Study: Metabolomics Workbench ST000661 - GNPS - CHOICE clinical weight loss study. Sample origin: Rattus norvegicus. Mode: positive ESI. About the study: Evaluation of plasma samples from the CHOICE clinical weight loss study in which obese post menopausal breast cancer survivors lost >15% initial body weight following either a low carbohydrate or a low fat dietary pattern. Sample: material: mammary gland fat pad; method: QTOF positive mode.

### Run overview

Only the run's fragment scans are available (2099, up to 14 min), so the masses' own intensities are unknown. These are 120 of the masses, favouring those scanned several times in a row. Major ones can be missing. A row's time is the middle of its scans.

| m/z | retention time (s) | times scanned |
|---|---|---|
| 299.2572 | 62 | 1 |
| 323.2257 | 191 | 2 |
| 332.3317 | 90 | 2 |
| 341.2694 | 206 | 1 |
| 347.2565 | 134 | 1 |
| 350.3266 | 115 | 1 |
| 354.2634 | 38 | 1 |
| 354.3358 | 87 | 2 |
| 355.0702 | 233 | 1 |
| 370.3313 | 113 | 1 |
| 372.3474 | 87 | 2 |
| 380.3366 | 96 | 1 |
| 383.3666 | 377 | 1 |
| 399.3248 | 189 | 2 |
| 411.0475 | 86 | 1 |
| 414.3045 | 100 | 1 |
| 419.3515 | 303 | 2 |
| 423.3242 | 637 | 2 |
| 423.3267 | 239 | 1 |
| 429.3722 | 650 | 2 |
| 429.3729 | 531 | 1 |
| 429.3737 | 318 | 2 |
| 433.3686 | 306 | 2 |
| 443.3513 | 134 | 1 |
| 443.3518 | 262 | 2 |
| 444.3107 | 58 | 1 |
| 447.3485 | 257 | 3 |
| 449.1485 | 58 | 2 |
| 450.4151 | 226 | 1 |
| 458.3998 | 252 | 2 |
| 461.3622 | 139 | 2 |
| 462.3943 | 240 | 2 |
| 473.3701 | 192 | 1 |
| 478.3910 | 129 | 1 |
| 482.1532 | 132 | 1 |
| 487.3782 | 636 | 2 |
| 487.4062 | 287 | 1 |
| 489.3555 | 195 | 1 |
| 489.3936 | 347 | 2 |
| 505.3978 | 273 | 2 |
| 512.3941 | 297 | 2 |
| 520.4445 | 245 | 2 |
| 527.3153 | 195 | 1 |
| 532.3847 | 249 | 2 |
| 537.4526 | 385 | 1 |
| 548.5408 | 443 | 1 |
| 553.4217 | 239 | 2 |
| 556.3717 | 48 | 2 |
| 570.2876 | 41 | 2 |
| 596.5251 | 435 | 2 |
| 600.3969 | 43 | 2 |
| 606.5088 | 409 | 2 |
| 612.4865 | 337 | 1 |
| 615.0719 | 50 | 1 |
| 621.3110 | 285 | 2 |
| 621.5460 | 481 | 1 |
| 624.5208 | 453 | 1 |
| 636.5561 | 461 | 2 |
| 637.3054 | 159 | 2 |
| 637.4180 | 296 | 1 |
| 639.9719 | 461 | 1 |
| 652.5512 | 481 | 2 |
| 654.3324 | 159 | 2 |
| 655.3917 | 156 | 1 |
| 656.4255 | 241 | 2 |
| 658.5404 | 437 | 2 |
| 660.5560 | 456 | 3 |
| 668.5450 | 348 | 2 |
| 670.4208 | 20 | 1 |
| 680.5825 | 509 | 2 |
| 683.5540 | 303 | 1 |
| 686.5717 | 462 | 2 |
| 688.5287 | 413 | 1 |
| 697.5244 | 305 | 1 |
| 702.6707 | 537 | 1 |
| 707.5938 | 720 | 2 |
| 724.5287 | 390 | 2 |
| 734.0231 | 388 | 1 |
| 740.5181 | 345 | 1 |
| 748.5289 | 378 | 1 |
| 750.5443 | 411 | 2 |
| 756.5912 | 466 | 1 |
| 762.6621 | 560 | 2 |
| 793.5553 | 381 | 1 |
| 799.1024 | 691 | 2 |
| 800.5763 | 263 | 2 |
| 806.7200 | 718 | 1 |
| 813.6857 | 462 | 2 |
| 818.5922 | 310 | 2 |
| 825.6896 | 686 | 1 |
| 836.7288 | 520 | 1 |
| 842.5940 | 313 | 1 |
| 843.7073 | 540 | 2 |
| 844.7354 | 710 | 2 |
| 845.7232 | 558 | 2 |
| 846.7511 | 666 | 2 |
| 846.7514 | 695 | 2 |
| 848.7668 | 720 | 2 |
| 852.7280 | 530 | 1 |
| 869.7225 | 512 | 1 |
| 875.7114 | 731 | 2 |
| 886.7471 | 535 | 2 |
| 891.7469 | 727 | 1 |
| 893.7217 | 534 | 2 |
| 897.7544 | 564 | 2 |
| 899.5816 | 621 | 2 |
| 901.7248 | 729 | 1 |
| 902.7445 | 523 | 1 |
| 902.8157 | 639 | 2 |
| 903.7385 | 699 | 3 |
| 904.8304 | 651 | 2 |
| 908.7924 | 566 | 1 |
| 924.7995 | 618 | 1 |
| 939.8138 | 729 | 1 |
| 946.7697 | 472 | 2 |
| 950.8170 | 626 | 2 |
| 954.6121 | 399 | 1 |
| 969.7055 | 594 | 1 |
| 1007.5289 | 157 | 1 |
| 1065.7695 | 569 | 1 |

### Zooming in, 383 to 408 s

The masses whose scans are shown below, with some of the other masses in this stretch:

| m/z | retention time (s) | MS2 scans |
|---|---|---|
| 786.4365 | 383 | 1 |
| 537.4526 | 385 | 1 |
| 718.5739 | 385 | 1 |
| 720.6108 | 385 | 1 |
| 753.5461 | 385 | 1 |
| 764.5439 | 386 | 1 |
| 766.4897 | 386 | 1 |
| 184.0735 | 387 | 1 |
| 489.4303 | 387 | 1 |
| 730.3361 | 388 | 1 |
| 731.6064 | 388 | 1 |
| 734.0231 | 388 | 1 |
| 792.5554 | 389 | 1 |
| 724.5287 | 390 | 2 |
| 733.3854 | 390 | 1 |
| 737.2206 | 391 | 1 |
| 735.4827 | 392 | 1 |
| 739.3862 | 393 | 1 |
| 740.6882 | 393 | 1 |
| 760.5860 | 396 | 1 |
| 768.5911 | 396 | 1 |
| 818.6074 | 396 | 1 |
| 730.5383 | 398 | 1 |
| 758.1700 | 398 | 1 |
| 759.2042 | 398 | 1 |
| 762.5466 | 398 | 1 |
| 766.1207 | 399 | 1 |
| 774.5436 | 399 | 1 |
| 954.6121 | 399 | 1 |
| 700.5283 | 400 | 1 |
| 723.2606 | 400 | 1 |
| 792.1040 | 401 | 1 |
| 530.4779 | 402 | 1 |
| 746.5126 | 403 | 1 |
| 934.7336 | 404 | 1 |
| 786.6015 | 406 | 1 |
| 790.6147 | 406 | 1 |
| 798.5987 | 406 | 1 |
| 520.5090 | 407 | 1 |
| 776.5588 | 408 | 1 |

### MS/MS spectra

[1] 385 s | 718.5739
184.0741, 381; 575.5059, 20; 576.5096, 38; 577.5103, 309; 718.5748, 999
Lipid: PC O-32:1 (C40H80NO7P, [M+H]+). Only the total of carbons and double bonds is known.
Peak assignments: 184.0741 C5H15NO4P+ | 575.5059 C37H67O4+ | 576.5096 C33H71NO4P+ | 718.5748 precursor

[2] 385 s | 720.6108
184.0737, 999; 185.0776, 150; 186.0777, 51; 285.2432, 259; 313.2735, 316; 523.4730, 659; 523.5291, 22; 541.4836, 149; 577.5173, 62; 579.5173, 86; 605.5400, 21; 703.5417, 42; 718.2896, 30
A weak lead: SM 35:0;O2, C40H83N2O6P, [M+H]+. The selected precursor is its M+1 isotope peak. Estimated probability 0.61.

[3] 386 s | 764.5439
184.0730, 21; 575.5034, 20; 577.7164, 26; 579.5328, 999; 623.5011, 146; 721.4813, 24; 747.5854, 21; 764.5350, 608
phosphatidylserine; PS 34:0; C40H78NO10P; [M+H]+. Sum composition; the individual chains are not resolved.
Peak assignments: 579.5328 C37H71O4+ | 623.5011 C34H72O7P+

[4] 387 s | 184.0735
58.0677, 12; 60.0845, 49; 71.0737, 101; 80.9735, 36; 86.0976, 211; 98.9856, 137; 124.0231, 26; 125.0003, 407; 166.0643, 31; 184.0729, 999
Ion formula C5H15NO4P+; adduct and structure open. Estimated probability 1.00.
Peak assignments: 80.9735 H2O3P+ | 86.0976 C5H12N+ loss of H3PO4 | 125.0003 C2H6O4P+ loss of C3H9N | 184.0729 precursor

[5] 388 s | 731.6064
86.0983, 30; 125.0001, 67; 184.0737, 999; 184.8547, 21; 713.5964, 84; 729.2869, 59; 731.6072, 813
[M+H]+ of SM 36:1;O2, C41H83N2O6P (rule-based lipid annotation).
Peak assignments: 125.0001 C2H6O4P+ | 184.0737 C5H15NO4P+ | 713.5964 C41H82N2O5P+ loss of H2O | 731.6072 precursor

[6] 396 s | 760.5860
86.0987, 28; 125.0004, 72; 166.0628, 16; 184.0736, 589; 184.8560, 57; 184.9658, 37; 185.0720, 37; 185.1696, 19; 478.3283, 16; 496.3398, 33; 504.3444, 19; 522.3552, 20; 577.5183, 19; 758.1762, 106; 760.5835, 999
PC 34:1, C42H82NO8P, [M+H]+; phosphatidylcholine by its class-specific fragments. Only the total of carbons and double bonds is known.
Peak assignments: 125.0004 C2H6O4P+ | 184.0736 C5H15NO4P+ | 496.3398 C24H51NO7P+ | 760.5835 precursor

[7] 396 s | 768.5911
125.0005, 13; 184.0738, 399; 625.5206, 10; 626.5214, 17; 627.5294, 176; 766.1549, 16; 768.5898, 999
ether phosphatidylcholine; PC O-36:4; C44H82NO7P; [M+H]+. Sum composition; the individual chains are not resolved.
Peak assignments: 184.0738 C5H15NO4P+ | 768.5898 precursor

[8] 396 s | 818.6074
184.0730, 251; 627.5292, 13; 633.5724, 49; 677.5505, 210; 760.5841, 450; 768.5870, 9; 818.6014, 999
[M+H]+ of PC O-40:7, C48H84NO7P (rule-based lipid annotation). Only the total of carbons and double bonds is known.
Peak assignments: 184.0730 C5H15NO4P+ | 818.6014 precursor

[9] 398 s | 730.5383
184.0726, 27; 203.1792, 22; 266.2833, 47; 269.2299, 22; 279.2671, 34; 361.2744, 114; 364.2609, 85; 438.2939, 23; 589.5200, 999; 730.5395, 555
phosphatidylethanolamine; PE 35:2; C40H76NO8P; [M+H]+.
Peak assignments: 266.2833 C18H36N+ | 361.2744 C23H37O3+ | 364.2609 C18H39NO4P+ | 589.5200 C38H69O4+ | 730.5395 precursor

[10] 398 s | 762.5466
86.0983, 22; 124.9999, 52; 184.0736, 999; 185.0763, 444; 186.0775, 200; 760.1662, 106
[M+H]+ of PC O-36:7, C44H76NO7P (rule-based lipid annotation). Sum composition; the individual chains are not resolved.
Peak assignments: 124.9999 C2H6O4P+ | 184.0736 C5H15NO4P+

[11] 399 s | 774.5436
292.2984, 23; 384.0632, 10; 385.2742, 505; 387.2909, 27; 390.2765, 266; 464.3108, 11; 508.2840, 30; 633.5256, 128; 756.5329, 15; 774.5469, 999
C45H77NO7P+; most likely C45H76NO7P as [M+H]+. No structure assigned. Estimated probability 1.00. Likely class: Glycerophospholipids.
Peak assignments: 292.2984 C20H38N+ | 387.2909 C25H39O3+ | 390.2765 C20H41NO4P+ | 508.2840 C27H43NO6P+ | 633.5256 C43H69O3+ | 774.5469 precursor

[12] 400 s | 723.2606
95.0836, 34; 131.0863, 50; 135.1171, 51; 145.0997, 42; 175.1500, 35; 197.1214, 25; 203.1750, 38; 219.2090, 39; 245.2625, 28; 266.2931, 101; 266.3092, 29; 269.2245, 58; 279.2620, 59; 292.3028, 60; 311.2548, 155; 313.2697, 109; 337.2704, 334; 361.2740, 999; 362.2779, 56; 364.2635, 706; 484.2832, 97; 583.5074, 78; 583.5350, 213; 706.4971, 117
By mass alone: 135.1171 C10H15+, 131.0863 C10H11+.

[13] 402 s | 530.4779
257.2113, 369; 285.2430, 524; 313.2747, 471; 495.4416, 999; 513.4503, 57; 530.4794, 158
Fragments are those of a diacylglycerol. Mass fits DG 28:0, C31H60O5, as [M+NH4]+.
Peak assignments: 257.2113 C15H29O3+ | 285.2430 C17H33O3+ | 313.2747 C19H37O3+ | 495.4416 C31H59O4+ loss of H2O + NH3 | 513.4503 C31H61O5+ loss of NH3 | 530.4794 precursor

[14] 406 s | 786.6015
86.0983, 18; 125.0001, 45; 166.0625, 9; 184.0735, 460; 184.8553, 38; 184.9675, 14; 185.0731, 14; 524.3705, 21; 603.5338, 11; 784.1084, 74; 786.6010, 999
Level 3: PC 36:2 | C44H84NO8P | [M+H]+. Only the total of carbons and double bonds is known.
Peak assignments: 125.0001 C2H6O4P+ | 184.0735 C5H15NO4P+ | 524.3705 C26H55NO7P+ | 786.6010 precursor

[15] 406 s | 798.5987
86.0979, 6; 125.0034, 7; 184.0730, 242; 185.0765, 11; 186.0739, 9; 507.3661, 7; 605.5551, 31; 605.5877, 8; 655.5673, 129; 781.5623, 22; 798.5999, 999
Best ion formula, uncertain: C45H85NO8P+. Estimated probability 0.74.
Peak assignments: 184.0730 C5H15NO4P+ | 655.5673 C43H75O4+ | 798.5999 precursor

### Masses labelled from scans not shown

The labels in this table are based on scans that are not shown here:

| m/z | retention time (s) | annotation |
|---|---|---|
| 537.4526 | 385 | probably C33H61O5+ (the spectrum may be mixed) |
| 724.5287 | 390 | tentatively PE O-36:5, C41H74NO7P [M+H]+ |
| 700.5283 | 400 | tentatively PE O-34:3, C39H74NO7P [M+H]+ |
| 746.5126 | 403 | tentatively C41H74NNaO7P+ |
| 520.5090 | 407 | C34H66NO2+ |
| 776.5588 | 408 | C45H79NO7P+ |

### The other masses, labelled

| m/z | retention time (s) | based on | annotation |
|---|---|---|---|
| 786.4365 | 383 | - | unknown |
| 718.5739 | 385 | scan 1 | PC O-32:1, C40H80NO7P [M+H]+ |
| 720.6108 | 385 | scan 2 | perhaps an isotope peak of C40H84N2O6P+ |
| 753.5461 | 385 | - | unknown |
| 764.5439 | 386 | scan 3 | PS 34:0, C40H78NO10P [M+H]+ |
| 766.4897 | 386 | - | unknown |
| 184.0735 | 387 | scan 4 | C5H15NO4P+ |
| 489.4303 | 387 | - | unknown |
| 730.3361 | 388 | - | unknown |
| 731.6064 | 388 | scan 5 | SM 36:1;O2, C41H83N2O6P [M+H]+ |
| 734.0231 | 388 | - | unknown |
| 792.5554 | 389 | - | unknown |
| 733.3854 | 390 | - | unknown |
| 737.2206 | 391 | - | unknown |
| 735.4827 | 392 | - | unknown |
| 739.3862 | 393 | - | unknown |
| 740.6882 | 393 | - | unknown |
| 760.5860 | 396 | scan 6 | PC 34:1, C42H82NO8P [M+H]+ |
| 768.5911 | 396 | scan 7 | PC O-36:4, C44H82NO7P [M+H]+ |
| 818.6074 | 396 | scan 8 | PC O-40:7, C48H84NO7P [M+H]+ |
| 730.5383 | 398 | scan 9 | PE 35:2, C40H76NO8P [M+H]+ |
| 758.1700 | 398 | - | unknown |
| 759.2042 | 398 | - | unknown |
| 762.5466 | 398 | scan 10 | PC O-36:7, C44H76NO7P [M+H]+ |
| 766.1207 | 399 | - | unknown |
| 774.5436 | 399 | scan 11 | probably C45H76NO7P [M+H]+ |
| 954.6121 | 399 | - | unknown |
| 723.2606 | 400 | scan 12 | unknown |
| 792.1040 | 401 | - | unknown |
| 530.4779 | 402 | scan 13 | DG 28:0, C31H60O5 [M+NH4]+ |
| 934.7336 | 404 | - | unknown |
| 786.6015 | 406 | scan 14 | PC 36:2, C44H84NO8P [M+H]+ |
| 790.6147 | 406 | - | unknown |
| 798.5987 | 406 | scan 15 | tentatively C45H85NO8P+ |